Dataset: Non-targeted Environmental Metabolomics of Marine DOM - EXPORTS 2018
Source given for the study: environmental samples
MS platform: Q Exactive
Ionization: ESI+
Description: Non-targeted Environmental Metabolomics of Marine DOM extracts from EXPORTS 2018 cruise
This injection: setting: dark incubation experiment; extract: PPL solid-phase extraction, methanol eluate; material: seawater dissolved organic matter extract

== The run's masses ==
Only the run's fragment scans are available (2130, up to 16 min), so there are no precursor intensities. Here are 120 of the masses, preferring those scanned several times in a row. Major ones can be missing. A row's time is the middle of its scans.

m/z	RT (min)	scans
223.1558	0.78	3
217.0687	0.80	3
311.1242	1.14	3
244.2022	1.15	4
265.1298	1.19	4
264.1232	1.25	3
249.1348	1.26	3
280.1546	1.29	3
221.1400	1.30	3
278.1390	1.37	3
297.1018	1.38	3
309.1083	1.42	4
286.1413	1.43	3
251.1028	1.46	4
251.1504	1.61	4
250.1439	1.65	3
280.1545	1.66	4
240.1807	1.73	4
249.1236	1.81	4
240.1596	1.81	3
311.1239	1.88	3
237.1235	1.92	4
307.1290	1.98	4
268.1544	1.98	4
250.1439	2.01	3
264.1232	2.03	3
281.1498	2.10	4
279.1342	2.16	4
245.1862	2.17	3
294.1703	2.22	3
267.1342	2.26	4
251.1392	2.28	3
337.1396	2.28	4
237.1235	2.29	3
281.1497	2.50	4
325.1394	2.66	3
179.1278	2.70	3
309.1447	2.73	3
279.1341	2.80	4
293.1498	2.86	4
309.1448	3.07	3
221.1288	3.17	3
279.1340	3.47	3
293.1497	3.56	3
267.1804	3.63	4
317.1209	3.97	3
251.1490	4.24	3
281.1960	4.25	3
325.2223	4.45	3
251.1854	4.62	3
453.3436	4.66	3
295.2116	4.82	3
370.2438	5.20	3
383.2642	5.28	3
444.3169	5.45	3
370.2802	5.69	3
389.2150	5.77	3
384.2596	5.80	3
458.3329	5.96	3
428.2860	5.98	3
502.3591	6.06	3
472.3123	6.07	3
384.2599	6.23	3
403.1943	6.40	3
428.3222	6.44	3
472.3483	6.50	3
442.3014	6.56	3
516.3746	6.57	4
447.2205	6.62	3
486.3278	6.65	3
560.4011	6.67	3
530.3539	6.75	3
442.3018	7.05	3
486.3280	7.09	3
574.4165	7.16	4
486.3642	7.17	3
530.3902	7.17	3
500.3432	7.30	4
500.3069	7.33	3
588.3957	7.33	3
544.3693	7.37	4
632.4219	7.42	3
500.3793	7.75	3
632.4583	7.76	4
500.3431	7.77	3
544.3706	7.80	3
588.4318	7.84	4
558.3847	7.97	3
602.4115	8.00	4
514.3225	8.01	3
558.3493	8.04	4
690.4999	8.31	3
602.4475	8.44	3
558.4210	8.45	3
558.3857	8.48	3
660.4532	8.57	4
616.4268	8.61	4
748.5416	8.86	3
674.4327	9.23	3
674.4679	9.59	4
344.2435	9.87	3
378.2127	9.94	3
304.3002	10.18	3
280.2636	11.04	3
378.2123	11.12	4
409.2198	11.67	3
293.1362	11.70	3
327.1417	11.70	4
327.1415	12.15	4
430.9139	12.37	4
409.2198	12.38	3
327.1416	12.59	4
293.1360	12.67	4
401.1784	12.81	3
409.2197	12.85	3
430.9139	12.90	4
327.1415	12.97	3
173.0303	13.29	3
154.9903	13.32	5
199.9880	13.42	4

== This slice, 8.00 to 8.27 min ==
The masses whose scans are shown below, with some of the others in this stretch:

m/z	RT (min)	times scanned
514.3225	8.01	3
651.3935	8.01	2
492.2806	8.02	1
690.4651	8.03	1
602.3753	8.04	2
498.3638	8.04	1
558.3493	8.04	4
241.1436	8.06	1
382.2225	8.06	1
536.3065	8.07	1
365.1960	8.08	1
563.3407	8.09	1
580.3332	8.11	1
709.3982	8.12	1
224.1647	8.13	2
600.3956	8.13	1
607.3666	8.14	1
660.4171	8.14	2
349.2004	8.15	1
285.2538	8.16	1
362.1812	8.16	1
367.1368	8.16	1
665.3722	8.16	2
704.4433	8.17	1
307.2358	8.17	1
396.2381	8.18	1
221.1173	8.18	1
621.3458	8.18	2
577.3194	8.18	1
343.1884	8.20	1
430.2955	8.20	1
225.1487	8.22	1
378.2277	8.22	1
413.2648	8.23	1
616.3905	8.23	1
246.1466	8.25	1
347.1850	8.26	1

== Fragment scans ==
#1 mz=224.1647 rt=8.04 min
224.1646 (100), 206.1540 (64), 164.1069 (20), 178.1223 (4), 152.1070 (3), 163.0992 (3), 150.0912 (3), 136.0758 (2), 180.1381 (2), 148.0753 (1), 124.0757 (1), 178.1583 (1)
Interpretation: Likely formula C13H21NO2 ([M+H]+, ion C13H22NO2+). Confidence 0.86.
Assigned peaks: 224.1646 = C13H22NO2+ (precursor); 206.1540 = C13H20NO+; 178.1223 = C11H16NO+; 164.1069 = C10H14NO+; 152.1070 = C9H14NO+

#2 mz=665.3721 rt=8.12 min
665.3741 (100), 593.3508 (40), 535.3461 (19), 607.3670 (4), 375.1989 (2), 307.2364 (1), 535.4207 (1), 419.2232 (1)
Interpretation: Likely formula C30H58O14 ([M+Na]+, ion C30H58NaO14+). This ion alone may not settle the call. Confidence 0.91.
Assigned peaks: 665.3741 = C30H58NaO14+ (precursor); 607.3670 = C28H56NaO12+; 593.3508 = C27H54NaO12+; 535.3461 = C25H52NaO10+; 375.1989 = C16H32NaO8+

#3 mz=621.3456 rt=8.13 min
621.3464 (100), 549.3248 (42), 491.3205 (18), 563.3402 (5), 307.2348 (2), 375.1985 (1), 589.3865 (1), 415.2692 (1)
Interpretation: Likely formula C28H54O13 ([M+Na]+, ion C28H54NaO13+). This ion alone may not settle the call. Confidence 0.78.
Assigned peaks: 621.3464 = C28H54NaO13+ (precursor); 563.3402 = C26H52NaO11+; 549.3248 = C25H50NaO11+

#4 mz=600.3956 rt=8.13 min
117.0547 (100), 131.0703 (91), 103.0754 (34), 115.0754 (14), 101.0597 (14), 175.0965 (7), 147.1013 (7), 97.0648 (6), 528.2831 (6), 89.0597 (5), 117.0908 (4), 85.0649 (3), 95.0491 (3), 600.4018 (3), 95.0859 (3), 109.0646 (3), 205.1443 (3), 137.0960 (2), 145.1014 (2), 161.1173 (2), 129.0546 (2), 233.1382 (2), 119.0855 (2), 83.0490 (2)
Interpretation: Tentative formulas, best first: C28H58NO12+ 0.67. Top candidate: [M+NH4]+ of C28H54O12. If C28H58NO12+: fragments: 175.0965 C8H15O4+, 147.1013 C7H15O3+, 131.0703 C6H11O3+, 117.0547 C5H9O3+, 115.0754 C6H11O2+, 103.0754 C5H11O2+, 101.0597 C5H9O2+, 97.0648 C6H9O+, 89.0597 C4H9O2+.

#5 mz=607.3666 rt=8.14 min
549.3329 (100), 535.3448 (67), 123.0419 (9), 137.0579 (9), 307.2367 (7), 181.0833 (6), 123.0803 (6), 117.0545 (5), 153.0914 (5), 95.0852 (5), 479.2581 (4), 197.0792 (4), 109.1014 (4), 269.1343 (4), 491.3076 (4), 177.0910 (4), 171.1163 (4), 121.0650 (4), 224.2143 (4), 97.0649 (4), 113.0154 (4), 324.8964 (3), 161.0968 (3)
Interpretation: Ion formula C28H56NaO12+; adduct and structure open. This ion alone may not settle the call.

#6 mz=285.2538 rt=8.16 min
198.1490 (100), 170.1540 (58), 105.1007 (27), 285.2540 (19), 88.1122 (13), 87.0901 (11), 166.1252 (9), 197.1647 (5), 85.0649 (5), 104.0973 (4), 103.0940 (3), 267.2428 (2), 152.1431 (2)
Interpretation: Likely formula C16H32N2O2 ([M+H]+, ion C16H33N2O2+). Confidence 0.99.
Assigned peaks: 285.2540 = C16H33N2O2+ (precursor); 198.1490 = C11H20NO2+; 197.1647 = C11H21N2O+; 170.1540 = C10H20NO+; 88.1122 = C5H14N+; 85.0649 = C5H9O+
Possible structures for C16H32N2O2 [M+H]+ (probability): 0.10 N,N'-dipentylhexanediamide, CCCCCNC(=O)CCCCC(=O)NCCCCC; 0.90 something else

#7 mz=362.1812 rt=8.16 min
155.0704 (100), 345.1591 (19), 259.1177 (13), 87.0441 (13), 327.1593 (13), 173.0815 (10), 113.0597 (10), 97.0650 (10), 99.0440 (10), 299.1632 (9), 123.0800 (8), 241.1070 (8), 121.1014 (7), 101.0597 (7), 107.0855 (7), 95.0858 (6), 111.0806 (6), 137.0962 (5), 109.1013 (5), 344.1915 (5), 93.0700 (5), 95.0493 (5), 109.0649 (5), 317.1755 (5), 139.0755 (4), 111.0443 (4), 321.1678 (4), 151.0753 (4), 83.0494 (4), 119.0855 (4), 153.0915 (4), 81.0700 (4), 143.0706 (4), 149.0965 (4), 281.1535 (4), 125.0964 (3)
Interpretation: Tentatively CC1CC(=O)OC(C)CC(=O)OC(C)CC(=O)OC(C)CC(=O)O1 (C16H24O8, [M+NH4]+). Confidence 0.50.
Assigned peaks: 259.1177 = C12H19O6+; 241.1070 = C12H17O5+; 173.0815 = C8H13O4+; 155.0704 = C8H11O3+; 139.0755 = C8H11O2+; 137.0962 = C9H13O+; 123.0800 = C8H11O+; 121.1014 = C9H13+; 113.0597 = C6H9O2+; 111.0806 = C7H11O+; 111.0443 = C6H7O2+; 109.1013 = C8H13+; 109.0649 = C7H9O+; 107.0855 = C8H11+; 101.0597 = C5H9O2+; 99.0440 = C5H7O2+; 97.0650 = C6H9O+; 95.0858 = C7H11+; 95.0493 = C6H7O+; 93.0700 = C7H9+; 87.0441 = C4H7O2+
Possible structures for C16H24O8 [M+NH4]+ (probability): 0.50 CC1CC(=O)OC(C)CC(=O)OC(C)CC(=O)OC(C)CC(=O)O1; 0.50 something else

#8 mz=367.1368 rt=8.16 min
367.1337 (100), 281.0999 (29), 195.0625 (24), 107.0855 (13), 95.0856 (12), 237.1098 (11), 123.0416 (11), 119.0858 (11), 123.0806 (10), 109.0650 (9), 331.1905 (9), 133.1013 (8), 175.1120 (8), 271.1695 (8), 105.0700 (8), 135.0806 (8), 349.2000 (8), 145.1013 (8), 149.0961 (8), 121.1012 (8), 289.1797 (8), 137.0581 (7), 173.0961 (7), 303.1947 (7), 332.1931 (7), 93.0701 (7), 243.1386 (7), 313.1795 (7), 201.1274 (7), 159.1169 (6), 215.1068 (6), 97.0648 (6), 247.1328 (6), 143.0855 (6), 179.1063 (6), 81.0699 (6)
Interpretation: Appears at about the same time as scan 7, and together they fit one molecule, C16H24O8, as [M+NH4]+ there and [M+Na]+ here. Without that clue: Small ions: 159.1169 C12H15+, 149.0961 C10H13O+, 145.1013 C11H13+, 143.0855 C11H11+, 135.0806 C9H11O+, 133.1013 C10H13+, 123.0806 C8H11O+, 121.1012 C9H13+, 119.0858 C9H11+, 109.0650 C7H9O+, 107.0855 C8H11+, 105.0700 C8H9+, 97.0648 C6H9O+, 95.0856 C7H11+, 93.0701 C7H9+, 81.0699 C6H9+. Tentative formulas, best first: C16H24NaO8+ 0.21.

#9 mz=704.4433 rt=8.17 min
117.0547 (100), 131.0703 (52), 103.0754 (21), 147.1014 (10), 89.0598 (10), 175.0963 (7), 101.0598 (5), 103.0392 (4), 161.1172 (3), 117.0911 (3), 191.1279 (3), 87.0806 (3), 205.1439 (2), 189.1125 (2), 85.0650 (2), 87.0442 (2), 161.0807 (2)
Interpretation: Best ion formula, uncertain: C32H66NO15+. This spectrum alone may not be enough to confirm it. Confidence 0.51.
Assigned peaks: 175.0963 = C8H15O4+; 147.1014 = C7H15O3+; 131.0703 = C6H11O3+; 117.0547 = C5H9O3+; 103.0754 = C5H11O2+; 103.0392 = C4H7O3+; 101.0598 = C5H9O2+; 89.0598 = C4H9O2+

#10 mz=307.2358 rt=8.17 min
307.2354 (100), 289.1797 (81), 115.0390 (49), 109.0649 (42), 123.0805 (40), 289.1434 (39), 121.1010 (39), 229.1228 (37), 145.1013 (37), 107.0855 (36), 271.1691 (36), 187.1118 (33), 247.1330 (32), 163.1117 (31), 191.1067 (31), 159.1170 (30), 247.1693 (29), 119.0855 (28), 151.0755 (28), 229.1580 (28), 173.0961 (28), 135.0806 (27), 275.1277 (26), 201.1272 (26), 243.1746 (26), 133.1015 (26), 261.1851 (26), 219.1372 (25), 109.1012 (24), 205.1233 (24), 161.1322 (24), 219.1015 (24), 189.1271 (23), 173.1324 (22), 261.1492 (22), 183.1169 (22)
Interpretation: Appears at about the same time as scan 6, and together they fit one molecule, C16H32N2O2, as [M+H]+ there and [M+Na]+ here. That would make the ion C16H32N2NaO2+.

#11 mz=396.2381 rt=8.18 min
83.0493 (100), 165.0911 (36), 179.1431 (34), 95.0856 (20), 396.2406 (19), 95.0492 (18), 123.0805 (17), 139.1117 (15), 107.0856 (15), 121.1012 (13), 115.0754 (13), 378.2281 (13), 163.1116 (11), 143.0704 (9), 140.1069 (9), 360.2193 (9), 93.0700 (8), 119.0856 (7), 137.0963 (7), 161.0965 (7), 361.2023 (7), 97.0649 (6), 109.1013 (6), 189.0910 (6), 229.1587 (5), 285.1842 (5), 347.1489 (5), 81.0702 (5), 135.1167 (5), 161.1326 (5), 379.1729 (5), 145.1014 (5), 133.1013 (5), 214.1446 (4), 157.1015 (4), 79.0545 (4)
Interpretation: Ion formula C21H34NO6+; adduct and structure open. Confidence 1.00.
Assigned peaks: 396.2406 = C21H34NO6+ (precursor); 378.2281 = C21H32NO5+; 285.1842 = C19H25O2+; 229.1587 = C16H21O+; 214.1446 = C11H20NO3+; 189.0910 = C12H13O2+; 179.1431 = C12H19O+; 165.0911 = C10H13O2+; 163.1116 = C11H15O+; 161.1326 = C12H17+; 161.0965 = C11H13O+; 157.1015 = C12H13+; 145.1014 = C11H13+; 143.0704 = C7H11O3+; 140.1069 = C8H14NO+; 139.1117 = C9H15O+; 137.0963 = C9H13O+; 135.1167 = C10H15+; 133.1013 = C10H13+; 123.0805 = C8H11O+; 121.1012 = C9H13+; 119.0856 = C9H11+; 115.0754 = C6H11O2+; 109.1013 = C8H13+; 107.0856 = C8H11+; 97.0649 = C6H9O+; 95.0856 = C7H11+; 95.0492 = C6H7O+; 93.0700 = C7H9+; 83.0493 = C5H7O+; 81.0702 = C6H9+; 79.0545 = C6H7+

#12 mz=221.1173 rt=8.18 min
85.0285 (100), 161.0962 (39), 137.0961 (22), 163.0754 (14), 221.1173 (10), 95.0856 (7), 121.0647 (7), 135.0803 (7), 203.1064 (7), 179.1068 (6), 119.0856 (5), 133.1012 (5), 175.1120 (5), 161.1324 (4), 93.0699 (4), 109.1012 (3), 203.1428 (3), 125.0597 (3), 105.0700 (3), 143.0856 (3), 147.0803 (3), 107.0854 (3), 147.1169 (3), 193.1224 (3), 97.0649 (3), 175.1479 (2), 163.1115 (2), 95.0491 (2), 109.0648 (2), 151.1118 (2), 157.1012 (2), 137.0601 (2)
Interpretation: Ion formula C13H17O3+; adduct and structure open. Confidence 1.00.
Assigned peaks: 221.1173 = C13H17O3+ (precursor); 203.1064 = C13H15O2+; 179.1068 = C11H15O2+; 175.1120 = C12H15O+; 163.0754 = C10H11O2+; 161.0962 = C11H13O+; 137.0961 = C9H13O+; 135.0803 = C9H11O+; 133.1012 = C10H13+; 121.0647 = C8H9O+; 119.0856 = C9H11+; 95.0856 = C7H11+; 85.0285 = C4H5O2+

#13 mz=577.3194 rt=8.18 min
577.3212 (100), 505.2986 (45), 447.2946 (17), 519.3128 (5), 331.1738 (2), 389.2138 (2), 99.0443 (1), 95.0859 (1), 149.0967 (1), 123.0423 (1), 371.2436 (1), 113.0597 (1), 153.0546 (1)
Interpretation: Likely formula C26H50O12 ([M+Na]+, ion C26H50NaO12+). Confidence 0.75.
Assigned peaks: 577.3212 = C26H50NaO12+ (precursor); 519.3128 = C24H48NaO10+; 505.2986 = C23H46NaO10+; 447.2946 = C23H43O8+; 389.2138 = C17H34NaO8+; 331.1738 = C14H28NaO7+
Possible structures for C26H50O12 [M+Na]+ (probability): 0.10 CCCCCCC(=O)OCCOCCOCCOCCOCCOCCOCCOCCOCCC(=O)O; 0.03 CCCCCCCC(=O)OCCOCCOCCOCCOCCOCCOCCOCCOCC(=O)O; 0.87 something else

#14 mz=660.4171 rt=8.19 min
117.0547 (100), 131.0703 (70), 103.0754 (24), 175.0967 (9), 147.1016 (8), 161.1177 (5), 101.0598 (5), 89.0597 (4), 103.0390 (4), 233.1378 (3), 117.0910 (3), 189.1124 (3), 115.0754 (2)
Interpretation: Comes out with scan 2, and together they fit one molecule, C30H58O14, as [M+Na]+ there and [M+NH4]+ here. The ion is then C30H62NO14+.
Assigned peaks: 175.0967 = C8H15O4+; 161.1177 = C8H17O3+; 147.1016 = C7H15O3+; 131.0703 = C6H11O3+; 117.0547 = C5H9O3+; 103.0754 = C5H11O2+; 101.0598 = C5H9O2+; 89.0597 = C4H9O2+

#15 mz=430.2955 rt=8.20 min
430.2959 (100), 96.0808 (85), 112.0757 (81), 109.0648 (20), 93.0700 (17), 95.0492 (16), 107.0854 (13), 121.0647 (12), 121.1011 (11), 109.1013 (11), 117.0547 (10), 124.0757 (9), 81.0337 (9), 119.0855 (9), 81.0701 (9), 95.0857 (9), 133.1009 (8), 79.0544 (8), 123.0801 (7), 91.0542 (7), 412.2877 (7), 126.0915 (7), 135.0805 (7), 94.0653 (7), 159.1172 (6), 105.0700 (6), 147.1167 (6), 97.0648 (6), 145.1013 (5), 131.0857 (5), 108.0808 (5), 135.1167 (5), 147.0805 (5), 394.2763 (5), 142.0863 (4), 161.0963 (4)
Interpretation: Ion formula C26H40NO4+; adduct and structure open. Confidence 1.00.
Assigned peaks: 430.2959 = C26H40NO4+ (precursor); 161.0963 = C11H13O+; 159.1172 = C12H15+; 147.1167 = C11H15+; 147.0805 = C10H11O+; 145.1013 = C11H13+; 142.0863 = C7H12NO2+; 135.1167 = C10H15+; 135.0805 = C9H11O+; 133.1009 = C10H13+; 131.0857 = C10H11+; 126.0915 = C7H12NO+; 124.0757 = C7H10NO+; 123.0801 = C8H11O+; 121.1011 = C9H13+; 121.0647 = C8H9O+; 119.0855 = C9H11+; 117.0547 = C5H9O3+; 112.0757 = C6H10NO+; 109.1013 = C8H13+; 109.0648 = C7H9O+; 108.0808 = C7H10N+; 107.0854 = C8H11+; 105.0700 = C8H9+; 97.0648 = C6H9O+; 96.0808 = C6H10N+; 95.0857 = C7H11+; 95.0492 = C6H7O+; 94.0653 = C6H8N+; 93.0700 = C7H9+; 91.0542 = C7H7+; 81.0701 = C6H9+; 81.0337 = C5H5O+; 79.0544 = C6H7+

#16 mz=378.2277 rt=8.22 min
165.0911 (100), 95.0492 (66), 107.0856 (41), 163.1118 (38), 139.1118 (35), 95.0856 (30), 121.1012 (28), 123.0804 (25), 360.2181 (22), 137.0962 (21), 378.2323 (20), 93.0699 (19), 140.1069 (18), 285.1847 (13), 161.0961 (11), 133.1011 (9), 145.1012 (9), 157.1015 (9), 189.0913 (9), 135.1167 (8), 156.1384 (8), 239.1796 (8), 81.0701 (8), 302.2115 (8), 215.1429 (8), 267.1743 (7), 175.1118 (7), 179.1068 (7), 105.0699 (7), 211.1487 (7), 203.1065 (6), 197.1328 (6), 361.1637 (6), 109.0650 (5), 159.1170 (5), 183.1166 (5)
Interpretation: Ion formula C21H32NO5+; adduct and structure open. Confidence 0.97.
Assigned peaks: 360.2181 = C21H30NO4+; 302.2115 = C19H28NO2+; 285.1847 = C19H25O2+; 267.1743 = C19H23O+; 239.1796 = C18H23+; 215.1429 = C15H19O+; 211.1487 = C16H19+; 203.1065 = C13H15O2+; 197.1328 = C15H17+; 189.0913 = C12H13O2+; 183.1166 = C14H15+; 179.1068 = C11H15O2+; 175.1118 = C12H15O+; 165.0911 = C10H13O2+; 163.1118 = C11H15O+; 161.0961 = C11H13O+; 159.1170 = C12H15+; 157.1015 = C12H13+; 156.1384 = C9H18NO+; 145.1012 = C11H13+; 140.1069 = C8H14NO+; 139.1118 = C9H15O+; 137.0962 = C9H13O+; 135.1167 = C10H15+; 133.1011 = C10H13+; 123.0804 = C8H11O+; 121.1012 = C9H13+; 109.0650 = C7H9O+; 107.0856 = C8H11+; 105.0699 = C8H9+; 95.0856 = C7H11+; 95.0492 = C6H7O+; 93.0699 = C7H9+; 81.0701 = C6H9+

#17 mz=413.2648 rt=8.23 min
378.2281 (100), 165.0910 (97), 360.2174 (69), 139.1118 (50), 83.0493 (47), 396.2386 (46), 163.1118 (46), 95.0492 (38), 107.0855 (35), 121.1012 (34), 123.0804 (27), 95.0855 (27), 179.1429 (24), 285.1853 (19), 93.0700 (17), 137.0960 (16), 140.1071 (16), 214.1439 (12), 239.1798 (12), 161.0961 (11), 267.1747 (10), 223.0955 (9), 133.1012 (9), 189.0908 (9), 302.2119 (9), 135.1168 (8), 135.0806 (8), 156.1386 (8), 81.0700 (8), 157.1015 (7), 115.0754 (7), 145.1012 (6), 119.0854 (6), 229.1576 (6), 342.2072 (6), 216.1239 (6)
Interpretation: Ion formula C21H37N2O6+; adduct and structure open. Confidence 0.97.
Assigned peaks: 396.2386 = C21H34NO6+; 378.2281 = C21H32NO5+; 360.2174 = C21H30NO4+; 342.2072 = C21H28NO3+; 302.2119 = C19H28NO2+; 285.1853 = C19H25O2+; 267.1747 = C19H23O+; 239.1798 = C18H23+; 216.1239 = C10H18NO4+; 214.1439 = C11H20NO3+; 189.0908 = C12H13O2+; 179.1429 = C12H19O+; 165.0910 = C10H13O2+; 163.1118 = C11H15O+; 161.0961 = C11H13O+; 157.1015 = C12H13+; 156.1386 = C9H18NO+; 145.1012 = C11H13+; 140.1071 = C8H14NO+; 139.1118 = C9H15O+; 137.0960 = C9H13O+; 135.1168 = C10H15+; 135.0806 = C9H11O+; 133.1012 = C10H13+; 123.0804 = C8H11O+; 121.1012 = C9H13+; 119.0854 = C9H11+; 115.0754 = C6H11O2+; 107.0855 = C8H11+; 95.0855 = C7H11+; 95.0492 = C6H7O+; 93.0700 = C7H9+; 83.0493 = C5H7O+; 81.0700 = C6H9+

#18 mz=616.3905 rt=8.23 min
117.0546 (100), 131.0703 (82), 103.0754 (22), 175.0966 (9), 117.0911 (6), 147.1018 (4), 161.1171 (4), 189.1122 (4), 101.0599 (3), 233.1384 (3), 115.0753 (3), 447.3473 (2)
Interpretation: Comes out with scan 3, and the two masses fit one molecule, C28H54O13, as [M+Na]+ there and [M+NH4]+ here. That would make the ion C28H58NO13+.
Assigned peaks: 175.0966 = C8H15O4+; 131.0703 = C6H11O3+; 117.0911 = C6H13O2+; 117.0546 = C5H9O3+; 103.0754 = C5H11O2+

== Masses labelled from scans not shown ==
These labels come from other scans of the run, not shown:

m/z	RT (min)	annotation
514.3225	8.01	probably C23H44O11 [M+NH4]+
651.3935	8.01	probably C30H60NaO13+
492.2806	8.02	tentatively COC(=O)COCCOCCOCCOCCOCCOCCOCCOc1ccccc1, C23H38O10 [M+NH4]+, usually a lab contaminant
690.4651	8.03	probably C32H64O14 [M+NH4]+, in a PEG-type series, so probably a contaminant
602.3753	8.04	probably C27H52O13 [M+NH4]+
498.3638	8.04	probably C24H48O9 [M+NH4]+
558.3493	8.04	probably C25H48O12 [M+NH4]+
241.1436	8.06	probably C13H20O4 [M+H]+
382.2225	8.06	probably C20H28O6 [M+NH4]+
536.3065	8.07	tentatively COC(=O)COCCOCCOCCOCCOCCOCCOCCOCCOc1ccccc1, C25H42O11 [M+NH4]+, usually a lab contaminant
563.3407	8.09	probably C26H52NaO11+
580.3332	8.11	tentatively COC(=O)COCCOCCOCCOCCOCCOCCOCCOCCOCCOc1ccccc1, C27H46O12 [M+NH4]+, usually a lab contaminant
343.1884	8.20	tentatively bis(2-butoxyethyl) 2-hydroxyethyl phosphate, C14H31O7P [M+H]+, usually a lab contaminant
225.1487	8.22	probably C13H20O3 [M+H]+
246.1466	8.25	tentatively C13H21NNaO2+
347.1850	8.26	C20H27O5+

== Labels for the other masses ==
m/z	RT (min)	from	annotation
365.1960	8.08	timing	probably [M+H]+ of the molecule that gives 382.2225 (C20H28O6)
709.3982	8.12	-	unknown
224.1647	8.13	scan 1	probably C13H21NO2 [M+H]+
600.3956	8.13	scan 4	unknown
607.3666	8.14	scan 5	probably C28H56NaO12+
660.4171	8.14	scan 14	probably C30H58O14 [M+NH4]+
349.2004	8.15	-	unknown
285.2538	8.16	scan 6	probably C16H32N2O2 [M+H]+
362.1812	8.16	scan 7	tentatively CC1CC(=O)OC(C)CC(=O)OC(C)CC(=O)OC(C)CC(=O)O1, C16H24O8 [M+NH4]+
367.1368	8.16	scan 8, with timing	probably [M+Na]+ of the molecule that gives 362.1812 (tentatively CC1CC(=O)OC(C)CC(=O)OC(C)CC(=O)OC(C)CC(=O)O1)
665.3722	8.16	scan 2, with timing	probably [M+Na]+ of the molecule that gives 660.4171 (C30H58O14)
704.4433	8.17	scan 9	tentatively C32H66NO15+
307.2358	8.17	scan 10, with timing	probably [M+Na]+ of the molecule that gives 285.2538 (C16H32N2O2)
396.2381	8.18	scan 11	C21H34NO6+
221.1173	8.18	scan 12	C13H17O3+
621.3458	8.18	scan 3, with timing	probably [M+Na]+ of the molecule that gives 616.3905 (C28H54O13)
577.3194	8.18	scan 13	probably C26H50O12 [M+Na]+
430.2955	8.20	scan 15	C26H40NO4+
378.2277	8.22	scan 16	C21H32NO5+
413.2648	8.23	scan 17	C21H37N2O6+
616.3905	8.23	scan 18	probably C28H54O13 [M+NH4]+

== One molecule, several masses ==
- At 8.06 min, 2 masses probably come from one molecule, C20H28O6: 382.2225 [M+NH4]+ and 365.1960 [M+H]+.
- At 8.14 min, 2 masses probably come from one molecule, C30H58O14: 660.4171 [M+NH4]+ and 665.3722 [M+Na]+.
- At 8.16 min, 2 masses probably come from one molecule, C16H32N2O2: 285.2538 [M+H]+ and 307.2358 [M+Na]+.
- At 8.16 min, 2 masses probably come from one molecule, tentatively CC1CC(=O)OC(C)CC(=O)OC(C)CC(=O)OC(C)CC(=O)O1 (C16H24O8): 362.1812 [M+NH4]+ and 367.1368 [M+Na]+.
- At 8.23 min, 2 masses probably come from one molecule, C28H54O13: 616.3905 [M+NH4]+ and 621.3458 [M+Na]+.